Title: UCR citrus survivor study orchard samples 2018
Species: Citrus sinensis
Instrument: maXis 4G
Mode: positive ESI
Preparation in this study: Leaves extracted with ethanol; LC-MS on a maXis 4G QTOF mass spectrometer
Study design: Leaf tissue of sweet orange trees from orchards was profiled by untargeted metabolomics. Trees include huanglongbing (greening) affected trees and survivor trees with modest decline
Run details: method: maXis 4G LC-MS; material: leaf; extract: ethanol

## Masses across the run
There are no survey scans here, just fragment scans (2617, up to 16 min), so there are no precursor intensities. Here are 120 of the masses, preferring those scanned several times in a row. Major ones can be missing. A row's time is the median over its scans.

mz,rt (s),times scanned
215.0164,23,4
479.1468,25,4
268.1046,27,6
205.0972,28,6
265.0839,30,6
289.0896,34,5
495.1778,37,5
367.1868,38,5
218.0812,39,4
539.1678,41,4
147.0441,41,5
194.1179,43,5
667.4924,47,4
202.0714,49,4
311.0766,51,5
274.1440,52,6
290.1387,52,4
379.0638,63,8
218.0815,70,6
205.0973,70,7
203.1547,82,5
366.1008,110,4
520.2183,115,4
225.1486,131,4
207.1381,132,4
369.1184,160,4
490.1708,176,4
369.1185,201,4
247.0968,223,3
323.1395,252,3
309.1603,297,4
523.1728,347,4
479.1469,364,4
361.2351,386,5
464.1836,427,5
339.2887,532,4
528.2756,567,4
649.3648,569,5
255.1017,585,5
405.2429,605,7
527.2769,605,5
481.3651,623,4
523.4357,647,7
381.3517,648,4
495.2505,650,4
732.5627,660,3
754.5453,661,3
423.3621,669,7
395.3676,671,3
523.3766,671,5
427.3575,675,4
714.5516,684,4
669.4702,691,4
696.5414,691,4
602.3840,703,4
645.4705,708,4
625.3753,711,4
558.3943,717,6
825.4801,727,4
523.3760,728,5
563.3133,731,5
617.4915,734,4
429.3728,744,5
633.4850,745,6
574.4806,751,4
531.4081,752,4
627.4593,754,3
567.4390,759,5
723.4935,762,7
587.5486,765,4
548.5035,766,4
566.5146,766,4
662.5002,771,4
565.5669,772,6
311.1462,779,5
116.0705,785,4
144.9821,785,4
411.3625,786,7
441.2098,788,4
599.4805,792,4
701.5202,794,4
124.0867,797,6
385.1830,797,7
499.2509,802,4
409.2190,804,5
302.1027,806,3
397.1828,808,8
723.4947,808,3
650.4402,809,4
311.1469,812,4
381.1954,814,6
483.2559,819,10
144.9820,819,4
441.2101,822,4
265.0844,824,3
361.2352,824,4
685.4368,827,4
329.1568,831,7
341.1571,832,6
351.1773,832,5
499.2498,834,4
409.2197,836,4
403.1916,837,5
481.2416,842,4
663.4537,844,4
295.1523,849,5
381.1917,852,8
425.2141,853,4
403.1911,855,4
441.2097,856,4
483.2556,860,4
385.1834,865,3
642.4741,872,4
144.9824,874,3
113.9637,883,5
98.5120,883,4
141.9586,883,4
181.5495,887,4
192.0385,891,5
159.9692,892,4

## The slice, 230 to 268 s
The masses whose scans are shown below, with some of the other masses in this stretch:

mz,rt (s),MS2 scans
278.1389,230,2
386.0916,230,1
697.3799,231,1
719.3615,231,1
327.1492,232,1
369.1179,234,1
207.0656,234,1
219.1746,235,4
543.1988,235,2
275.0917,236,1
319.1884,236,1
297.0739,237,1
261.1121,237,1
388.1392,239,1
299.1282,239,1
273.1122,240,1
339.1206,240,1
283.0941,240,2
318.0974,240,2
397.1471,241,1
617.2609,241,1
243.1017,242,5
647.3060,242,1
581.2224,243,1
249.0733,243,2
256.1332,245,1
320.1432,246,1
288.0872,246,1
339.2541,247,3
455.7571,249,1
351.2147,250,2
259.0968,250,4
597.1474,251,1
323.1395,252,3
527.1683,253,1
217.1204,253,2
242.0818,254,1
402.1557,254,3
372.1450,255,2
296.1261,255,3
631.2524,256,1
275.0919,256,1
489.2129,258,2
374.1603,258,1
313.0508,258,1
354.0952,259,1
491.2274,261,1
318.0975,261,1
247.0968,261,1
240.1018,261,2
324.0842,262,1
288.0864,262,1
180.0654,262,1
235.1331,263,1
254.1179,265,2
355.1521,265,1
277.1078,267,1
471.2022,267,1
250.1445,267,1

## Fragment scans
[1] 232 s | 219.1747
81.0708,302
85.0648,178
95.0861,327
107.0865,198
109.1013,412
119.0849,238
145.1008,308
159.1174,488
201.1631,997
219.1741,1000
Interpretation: The ion is C15H23O+. (p = 1.00).
Peaks:
81.0708 = C6H9+
85.0648 = C5H9O+
95.0861 = C7H11+
107.0865 = C8H11+
109.1013 = C8H13+
119.0849 = C9H11+
145.1008 = C11H13+
159.1174 = C12H15+
201.1631 = C15H21+
219.1741 = C15H23O+ precursor

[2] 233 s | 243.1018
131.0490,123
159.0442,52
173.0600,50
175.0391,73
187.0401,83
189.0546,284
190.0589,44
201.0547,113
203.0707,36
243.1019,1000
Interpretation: The ion is C15H15O3+. (p = 1.00).
Peaks:
131.0490 = C9H7O+
159.0442 = C10H7O2+
173.0600 = C11H9O2+
175.0391 = C10H7O3+
189.0546 = C11H9O3+
201.0547 = C12H9O3+
203.0707 = C12H11O3+
243.1019 = C15H15O3+ precursor

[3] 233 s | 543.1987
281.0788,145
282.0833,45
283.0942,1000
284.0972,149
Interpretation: The ion is C30H32NaO8+. (p = 0.94).
Peaks:
283.0942 = C15H16NaO4+

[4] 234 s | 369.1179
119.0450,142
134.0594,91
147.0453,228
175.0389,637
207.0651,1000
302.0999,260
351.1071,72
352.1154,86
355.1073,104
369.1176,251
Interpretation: C17H21O9+; most likely C17H20O9 as [M+H]+. No structure assigned. (p = 0.87).
Peaks:
175.0389 = C10H7O3+
207.0651 = C11H11O4+
302.0999 = C13H18O8+•
351.1071 = C17H19O8+
369.1176 = C17H21O9+ precursor

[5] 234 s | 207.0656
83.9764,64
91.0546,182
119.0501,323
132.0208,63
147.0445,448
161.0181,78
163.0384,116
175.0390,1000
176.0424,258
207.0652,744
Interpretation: The ion is C11H11O4+. (p = 1.00).
Peaks:
91.0546 = C7H7+
119.0501 = C8H7O+
147.0445 = C9H7O2+
163.0384 = C9H7O3+
175.0390 = C10H7O3+
207.0652 = C11H11O4+ precursor

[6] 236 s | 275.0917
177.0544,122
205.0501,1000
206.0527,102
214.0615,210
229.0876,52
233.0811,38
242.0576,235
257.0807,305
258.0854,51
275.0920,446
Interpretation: C15H15O5+; most likely C15H14O5 as [M+H]+. No structure assigned. (p = 0.88).
Peaks:
177.0544 = C10H9O3+
205.0501 = C11H9O4+
214.0615 = C13H10O3+•
242.0576 = C14H10O4+•
257.0807 = C15H13O4+
275.0920 = C15H15O5+ precursor

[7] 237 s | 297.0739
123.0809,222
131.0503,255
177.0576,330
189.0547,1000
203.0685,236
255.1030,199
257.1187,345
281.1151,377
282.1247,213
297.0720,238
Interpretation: Comes out with scan 6, and together they fit one molecule, C15H14O5, as [M+H]+ there and [M+Na]+ here. So this ion is probably C15H14NaO5+.

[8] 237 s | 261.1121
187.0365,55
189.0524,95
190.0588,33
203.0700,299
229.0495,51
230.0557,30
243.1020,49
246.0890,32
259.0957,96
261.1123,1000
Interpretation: C15H17O4+; most likely C15H16O4 as [M+H]+. No structure assigned. (p = 0.93).
Structure candidates for C15H16O4 [M+H]+, most likely first:
Suberenol, COc1cc2oc(=O)ccc2cc1C=CC(C)(C)O, p=0.21
not listed, p=0.79
Peaks:
203.0700 = C12H11O3+
243.1020 = C15H15O3+
246.0890 = C14H14O4+•
261.1123 = C15H17O4+ precursor

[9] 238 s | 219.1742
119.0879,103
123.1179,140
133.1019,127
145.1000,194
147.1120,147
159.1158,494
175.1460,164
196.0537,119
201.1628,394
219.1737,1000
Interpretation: The ion is C15H23O+.

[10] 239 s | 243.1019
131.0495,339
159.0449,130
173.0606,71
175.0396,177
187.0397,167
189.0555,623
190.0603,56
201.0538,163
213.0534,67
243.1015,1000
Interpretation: The ion is C15H15O3+. (p = 1.00). Class: Coumarins and derivatives.
Peaks:
131.0495 = C9H7O+
159.0449 = C10H7O2+
173.0606 = C11H9O2+
175.0396 = C10H7O3+
187.0397 = C11H7O3+
189.0555 = C11H9O3+
201.0538 = C12H9O3+
213.0534 = C13H9O3+
243.1015 = C15H15O3+ precursor

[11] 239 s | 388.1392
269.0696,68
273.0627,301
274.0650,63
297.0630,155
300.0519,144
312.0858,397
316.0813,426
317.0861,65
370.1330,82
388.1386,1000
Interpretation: C20H22NO7+; most likely C20H21NO7 as [M+H]+. No structure assigned. (p = 0.95).
Peaks:
269.0696 = C15H11NO4+•
273.0627 = C14H11NO5+•
297.0630 = C16H11NO5+•
300.0519 = C15H10NO6+
312.0858 = C17H14NO5+
316.0813 = C16H14NO6+
388.1386 = C20H22NO7+ precursor

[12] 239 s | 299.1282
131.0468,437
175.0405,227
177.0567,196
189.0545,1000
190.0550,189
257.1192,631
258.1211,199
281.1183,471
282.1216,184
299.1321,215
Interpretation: Ion formula probably C18H19O4+. A better scan would help confirm this.

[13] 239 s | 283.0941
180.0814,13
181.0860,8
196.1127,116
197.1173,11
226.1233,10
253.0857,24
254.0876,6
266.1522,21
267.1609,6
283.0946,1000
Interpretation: Appears at about the same time as scan 8, and the two masses fit one molecule, C15H16O4, as [M+H]+ there and [M+Na]+ here. The ion is then C15H16NaO4+.

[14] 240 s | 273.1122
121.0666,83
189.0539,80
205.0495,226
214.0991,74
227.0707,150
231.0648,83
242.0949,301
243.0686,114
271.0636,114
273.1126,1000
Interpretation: The ion is C16H17O4+. (p = 0.99).
Structure candidates for C16H16O4 [M+H]+, most likely first:
Deoxyshikonin, CC(C)=CCCC1=CC(=O)c2c(O)ccc(O)c2C1=O, p=0.10
5,7-dimethoxy-8-[(1Z)-3-methylbuta-1,3-dienyl]chromen-2-one, C=C(C)C=Cc1c(OC)cc(OC)c2ccc(=O)oc12, p=0.05
6-(3-methyl-1,3-butadienyl)-5,7-dimethoxycoumarin, C=C(C)C=Cc1c(OC)cc2oc(=O)ccc2c1OC, p=0.04
not listed, p=0.81
Peaks:
189.0539 = C11H9O3+
205.0495 = C11H9O4+
214.0991 = C14H14O2+•
227.0707 = C14H11O3+
231.0648 = C13H11O4+
242.0949 = C15H14O3+•
273.1126 = C16H17O4+ precursor

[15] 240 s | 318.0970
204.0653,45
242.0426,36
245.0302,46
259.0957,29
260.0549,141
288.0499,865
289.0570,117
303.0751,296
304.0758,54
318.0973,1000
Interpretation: [M+H]+ of C16H15NO6. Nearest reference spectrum buxifoliadine-H, c1(O)ccc2c(=O)c3c(O)cc(O)c(OC)c3n(C)c2c1OC; the fit is partial, so an isomer is as likely.
Peaks:
204.0653 = C11H10NO3+
260.0549 = C13H10NO5+
288.0499 = C14H10NO6+
289.0570 = C14H11NO6+•
303.0751 = C15H13NO6+•
318.0973 = C16H16NO6+ precursor

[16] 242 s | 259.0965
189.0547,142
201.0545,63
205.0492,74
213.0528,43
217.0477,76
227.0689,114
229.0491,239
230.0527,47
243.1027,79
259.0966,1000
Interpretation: The ion is C15H15O4+. May be an in-source fragment. (p = 1.00).
Peaks:
189.0547 = C11H9O3+
201.0545 = C12H9O3+
205.0492 = C11H9O4+
227.0689 = C14H11O3+
229.0491 = C13H9O4+
259.0966 = C15H15O4+ precursor

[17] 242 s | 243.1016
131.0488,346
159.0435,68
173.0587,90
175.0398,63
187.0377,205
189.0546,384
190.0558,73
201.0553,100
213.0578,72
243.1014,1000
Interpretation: The ion is C15H15O3+. (p = 1.00).
Peaks:
131.0488 = C9H7O+
159.0435 = C10H7O2+
173.0587 = C11H9O2+
175.0398 = C10H7O3+
187.0377 = C11H7O3+
189.0546 = C11H9O3+
201.0553 = C12H9O3+
243.1014 = C15H15O3+ precursor

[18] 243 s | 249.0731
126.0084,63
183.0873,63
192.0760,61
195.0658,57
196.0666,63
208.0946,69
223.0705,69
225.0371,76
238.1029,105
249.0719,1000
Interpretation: Ion formula probably C11H14NaO5+. A better scan would help confirm this.

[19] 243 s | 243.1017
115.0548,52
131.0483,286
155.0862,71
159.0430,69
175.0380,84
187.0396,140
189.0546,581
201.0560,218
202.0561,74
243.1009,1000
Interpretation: The ion is C15H15O3+. (p = 1.00).
Peaks:
115.0548 = C9H7+
131.0483 = C9H7O+
155.0862 = C12H11+
159.0430 = C10H7O2+
175.0380 = C10H7O3+
187.0396 = C11H7O3+
189.0546 = C11H9O3+
243.1009 = C15H15O3+ precursor

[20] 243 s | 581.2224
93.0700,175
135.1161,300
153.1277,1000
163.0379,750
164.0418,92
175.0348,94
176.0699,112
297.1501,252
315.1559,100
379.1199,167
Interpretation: C28H37O13+; most likely C28H36O13 as [M+H]+. No structure assigned. (p = 0.91).
Peaks:
93.0700 = C7H9+
135.1161 = C10H15+
153.1277 = C10H17O+
163.0379 = C9H7O3+
297.1501 = C19H21O3+

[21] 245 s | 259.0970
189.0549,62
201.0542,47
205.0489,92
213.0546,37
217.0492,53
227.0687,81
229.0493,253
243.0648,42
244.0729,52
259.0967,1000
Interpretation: C15H15O4+; most likely C15H14O4 as [M+H]+. No structure assigned. (p = 0.90). Class: Coumarins and derivatives.
Structure candidates for C15H14O4 [M+H]+, most likely first:
Xanthoxyletin, COc1c2c(cc3oc(=O)ccc13)OC(C)(C)C=C2, p=0.24
5-Methoxyseselin, COc1cc2c(c3oc(=O)ccc13)C=CC(C)(C)O2, p=0.07
not listed, p=0.69
Peaks:
189.0549 = C11H9O3+
201.0542 = C12H9O3+
205.0489 = C11H9O4+
213.0546 = C13H9O3+
217.0492 = C12H9O4+
227.0687 = C14H11O3+
229.0493 = C13H9O4+
243.0648 = C14H11O4+
244.0729 = C14H12O4+•
259.0967 = C15H15O4+ precursor

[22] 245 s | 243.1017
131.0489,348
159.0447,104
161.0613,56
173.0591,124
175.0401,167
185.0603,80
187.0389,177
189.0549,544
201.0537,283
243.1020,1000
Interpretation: The ion is C15H15O3+. (p = 1.00).
Peaks:
131.0489 = C9H7O+
159.0447 = C10H7O2+
173.0591 = C11H9O2+
185.0603 = C12H9O2+
187.0389 = C11H7O3+
189.0549 = C11H9O3+
201.0537 = C12H9O3+
243.1020 = C15H15O3+ precursor

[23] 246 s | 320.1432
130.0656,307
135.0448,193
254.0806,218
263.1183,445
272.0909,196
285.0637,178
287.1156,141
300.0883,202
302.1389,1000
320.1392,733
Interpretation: Reads as metal adduct ion. (p = 0.51)

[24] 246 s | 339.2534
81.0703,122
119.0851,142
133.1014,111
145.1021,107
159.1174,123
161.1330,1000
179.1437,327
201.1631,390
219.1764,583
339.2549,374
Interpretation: C20H35O4+; most likely C20H34O4 as [M+H]+. No structure assigned. (p = 0.91).
Peaks:
81.0703 = C6H9+
119.0851 = C9H11+
133.1014 = C10H13+
145.1021 = C11H13+
159.1174 = C12H15+
161.1330 = C12H17+
179.1437 = C12H19O+
339.2549 = C20H35O4+ precursor

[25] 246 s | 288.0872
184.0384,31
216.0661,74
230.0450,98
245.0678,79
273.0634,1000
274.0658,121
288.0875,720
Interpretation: C15H14NO5+; most likely C15H13NO5 as [M+H]+. No structure assigned. (p = 1.00).
Peaks:
216.0661 = C12H10NO3+
230.0450 = C12H8NO4+
273.0634 = C14H11NO5+•
288.0875 = C15H14NO5+ precursor

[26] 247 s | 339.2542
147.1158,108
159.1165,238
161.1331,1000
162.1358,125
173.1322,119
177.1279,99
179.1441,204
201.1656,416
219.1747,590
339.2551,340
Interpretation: C20H35O4+; most likely C20H34O4 as [M+H]+. No structure assigned. (p = 0.90).
Peaks:
147.1158 = C11H15+
159.1165 = C12H15+
161.1331 = C12H17+
173.1322 = C13H17+
177.1279 = C12H17O+
179.1441 = C12H19O+
219.1747 = C15H23O+
339.2551 = C20H35O4+ precursor

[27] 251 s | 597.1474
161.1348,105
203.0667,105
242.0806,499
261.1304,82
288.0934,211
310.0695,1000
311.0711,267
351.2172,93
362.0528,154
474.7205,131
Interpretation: Elutes with scan 25, and the two masses fit one molecule, C15H13NO5, as [M+H]+ there and [2M+Na]+ here. That would make the ion C30H26N2NaO10+.
Peaks:
242.0806 = C14H12NO3+

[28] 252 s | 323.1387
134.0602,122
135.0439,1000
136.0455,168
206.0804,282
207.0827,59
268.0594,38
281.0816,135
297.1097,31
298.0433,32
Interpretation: C19H19N2O3+; most likely C19H18N2O3 as [M+H]+. No structure assigned. (p = 0.86).
Peaks:
134.0602 = C8H8NO+
135.0439 = C8H7O2+
206.0804 = C11H12NO3+

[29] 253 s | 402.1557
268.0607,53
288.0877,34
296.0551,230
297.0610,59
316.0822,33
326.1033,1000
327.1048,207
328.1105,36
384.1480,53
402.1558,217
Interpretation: C21H24NO7+; most likely C21H23NO7 as [M+H]+. No structure assigned. (p = 0.98).
Peaks:
268.0607 = C15H10NO4+
326.1033 = C18H16NO5+
402.1558 = C21H24NO7+ precursor

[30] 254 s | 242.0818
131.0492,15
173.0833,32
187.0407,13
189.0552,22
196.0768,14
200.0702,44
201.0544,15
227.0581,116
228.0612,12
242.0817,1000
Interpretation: The ion is C14H12NO3+. (p = 0.99).
Peaks:
131.0492 = C9H7O+
173.0833 = C11H11NO+•
189.0552 = C11H9O3+
196.0768 = C13H10NO+
200.0702 = C12H10NO2+
201.0544 = C12H9O3+
227.0581 = C13H9NO3+•
242.0817 = C14H12NO3+ precursor

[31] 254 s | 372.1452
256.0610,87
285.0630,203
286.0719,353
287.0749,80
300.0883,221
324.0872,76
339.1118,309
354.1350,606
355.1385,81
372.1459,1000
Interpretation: Ion formula probably C20H22NO6+. (p = 0.51).
Peaks:
256.0610 = C14H10NO4+
285.0630 = C15H11NO5+•
286.0719 = C15H12NO5+
300.0883 = C16H14NO5+
324.0872 = C18H14NO5+
339.1118 = C19H17NO5+•
354.1350 = C20H20NO5+
372.1459 = C20H22NO6+ precursor

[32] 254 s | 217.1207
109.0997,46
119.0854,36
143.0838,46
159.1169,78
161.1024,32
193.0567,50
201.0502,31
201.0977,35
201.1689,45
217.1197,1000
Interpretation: Ion formula probably C12H18NaO2+. Another ion of the same compound would help confirm this.

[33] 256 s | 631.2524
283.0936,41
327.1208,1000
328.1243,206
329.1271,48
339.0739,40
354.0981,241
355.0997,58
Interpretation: The ion is C34H40NaO10+. (p = 0.97).
Peaks:
283.0936 = C15H16NaO4+

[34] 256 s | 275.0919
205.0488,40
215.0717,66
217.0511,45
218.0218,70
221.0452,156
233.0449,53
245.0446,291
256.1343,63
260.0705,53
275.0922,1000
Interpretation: C15H15O5+; most likely C15H14O5 as [M+H]+. No structure assigned. (p = 0.97).
Peaks:
205.0488 = C11H9O4+
218.0218 = C11H6O5+•
221.0452 = C11H9O5+
233.0449 = C12H9O5+
245.0446 = C13H9O5+
275.0922 = C15H15O5+ precursor

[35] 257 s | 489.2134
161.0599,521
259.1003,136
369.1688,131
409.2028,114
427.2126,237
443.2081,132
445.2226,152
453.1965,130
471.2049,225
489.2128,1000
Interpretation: C26H33O9+; most likely C26H32O9 as [M+H]+. No structure assigned. (p = 0.94).
Peaks:
161.0599 = C10H9O2+
369.1688 = C22H25O5+
409.2028 = C25H29O5+
427.2126 = C25H31O6+
443.2081 = C25H31O7+
445.2226 = C25H33O7+

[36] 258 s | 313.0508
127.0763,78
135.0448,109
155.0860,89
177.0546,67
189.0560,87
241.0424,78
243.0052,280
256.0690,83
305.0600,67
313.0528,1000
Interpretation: Low-mass fragments fit 127.0763 C7H11O2+. No formula scored well. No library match.

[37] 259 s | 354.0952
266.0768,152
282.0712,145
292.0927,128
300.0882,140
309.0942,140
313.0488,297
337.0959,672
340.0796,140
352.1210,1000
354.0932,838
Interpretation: The ion is C17H17NNaO6+. Another ion of the same compound would help confirm this.

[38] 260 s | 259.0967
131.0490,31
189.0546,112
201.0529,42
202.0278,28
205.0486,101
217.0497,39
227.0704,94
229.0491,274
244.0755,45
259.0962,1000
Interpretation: The ion is C15H15O4+. (p = 1.00).
Peaks:
131.0490 = C9H7O+
189.0546 = C11H9O3+
205.0486 = C11H9O4+
217.0497 = C12H9O4+
227.0704 = C14H11O3+
229.0491 = C13H9O4+
259.0962 = C15H15O4+ precursor

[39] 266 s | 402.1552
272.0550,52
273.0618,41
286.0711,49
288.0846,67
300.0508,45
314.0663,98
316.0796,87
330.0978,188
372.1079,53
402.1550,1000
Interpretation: C21H24NO7+; most likely C21H23NO7 as [M+H]+. No structure assigned. (p = 0.96).
Peaks:
272.0550 = C14H10NO5+
273.0618 = C14H11NO5+•
286.0711 = C15H12NO5+
288.0846 = C15H14NO5+
300.0508 = C15H10NO6+
314.0663 = C16H12NO6+
316.0796 = C16H14NO6+
330.0978 = C17H16NO6+
372.1079 = C19H18NO7+
402.1550 = C21H24NO7+ precursor

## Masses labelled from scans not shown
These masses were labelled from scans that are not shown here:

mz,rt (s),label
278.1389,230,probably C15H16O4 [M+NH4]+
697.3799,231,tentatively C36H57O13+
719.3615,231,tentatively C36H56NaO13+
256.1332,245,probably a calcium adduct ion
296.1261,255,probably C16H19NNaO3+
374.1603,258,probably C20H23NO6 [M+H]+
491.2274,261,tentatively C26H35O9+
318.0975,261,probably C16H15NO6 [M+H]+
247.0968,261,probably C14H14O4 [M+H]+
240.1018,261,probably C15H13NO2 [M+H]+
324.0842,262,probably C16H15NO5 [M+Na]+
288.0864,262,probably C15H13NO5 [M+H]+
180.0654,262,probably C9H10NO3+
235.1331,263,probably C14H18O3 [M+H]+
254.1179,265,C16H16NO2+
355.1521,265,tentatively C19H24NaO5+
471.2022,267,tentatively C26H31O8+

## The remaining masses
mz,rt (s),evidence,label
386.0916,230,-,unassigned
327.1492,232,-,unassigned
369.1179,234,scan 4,probably C17H20O9 [M+H]+
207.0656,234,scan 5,C11H11O4+
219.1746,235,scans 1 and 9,C15H23O+
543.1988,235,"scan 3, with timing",probably [2M+Na]+ of the molecule that gives 261.1121 (C15H16O4)
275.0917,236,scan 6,probably C15H14O5 [M+H]+
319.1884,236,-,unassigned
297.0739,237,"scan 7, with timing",probably [M+Na]+ of the molecule that gives 275.0917 (C15H14O5)
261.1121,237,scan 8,probably C15H16O4 [M+H]+
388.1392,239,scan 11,probably C20H21NO7 [M+H]+
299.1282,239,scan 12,tentatively C18H19O4+
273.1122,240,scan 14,C16H17O4+
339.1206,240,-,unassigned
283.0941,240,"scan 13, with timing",probably [M+Na]+ of the molecule that gives 261.1121 (C15H16O4)
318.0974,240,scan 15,"tentatively buxifoliadine-H or an isomer, C16H15NO6 [M+H]+"
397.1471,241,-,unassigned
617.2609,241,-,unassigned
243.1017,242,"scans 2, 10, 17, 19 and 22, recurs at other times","C15H15O3+ (perhaps background, or a peak's tail)"
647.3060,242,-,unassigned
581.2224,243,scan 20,probably C28H36O13 [M+H]+
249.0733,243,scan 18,tentatively C11H14NaO5+
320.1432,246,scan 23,probably a metal adduct ion
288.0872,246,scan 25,probably C15H13NO5 [M+H]+
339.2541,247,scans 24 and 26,probably C20H34O4 [M+H]+
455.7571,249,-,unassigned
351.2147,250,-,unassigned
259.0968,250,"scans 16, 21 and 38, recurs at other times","probably C15H14O4 [M+H]+ (perhaps background, or a peak's tail)"
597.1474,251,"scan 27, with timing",probably [2M+Na]+ of the molecule that gives 288.0872 (C15H13NO5)
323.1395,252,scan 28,probably C19H18N2O3 [M+H]+
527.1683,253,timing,probably [M+K]+ of the molecule that gives 489.2129 (C26H32O9)
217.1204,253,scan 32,tentatively C12H18NaO2+
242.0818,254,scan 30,C14H12NO3+
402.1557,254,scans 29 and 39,probably C21H23NO7 [M+H]+
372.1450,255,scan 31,tentatively C20H22NO6+
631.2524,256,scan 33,C34H40NaO10+
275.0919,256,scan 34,probably C15H14O5 [M+H]+
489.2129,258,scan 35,probably C26H32O9 [M+H]+
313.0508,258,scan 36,unassigned
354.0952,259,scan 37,probably C17H17NNaO6+
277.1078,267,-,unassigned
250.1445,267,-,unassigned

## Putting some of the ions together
- At 236 s, 2 masses probably come from one molecule, C15H14O5: 275.0917 [M+H]+ and 297.0739 [M+Na]+.
- At 237 s, 3 masses probably come from one molecule, C15H16O4: 261.1121 [M+H]+, 283.0941 [M+Na]+ and 543.1988 [2M+Na]+.
- At 246 s, 2 masses probably come from one molecule, C15H13NO5: 288.0872 [M+H]+ and 597.1474 [2M+Na]+.
- At 258 s, 2 masses probably come from one molecule, C26H32O9: 489.2129 [M+H]+ and 527.1683 [M+K]+.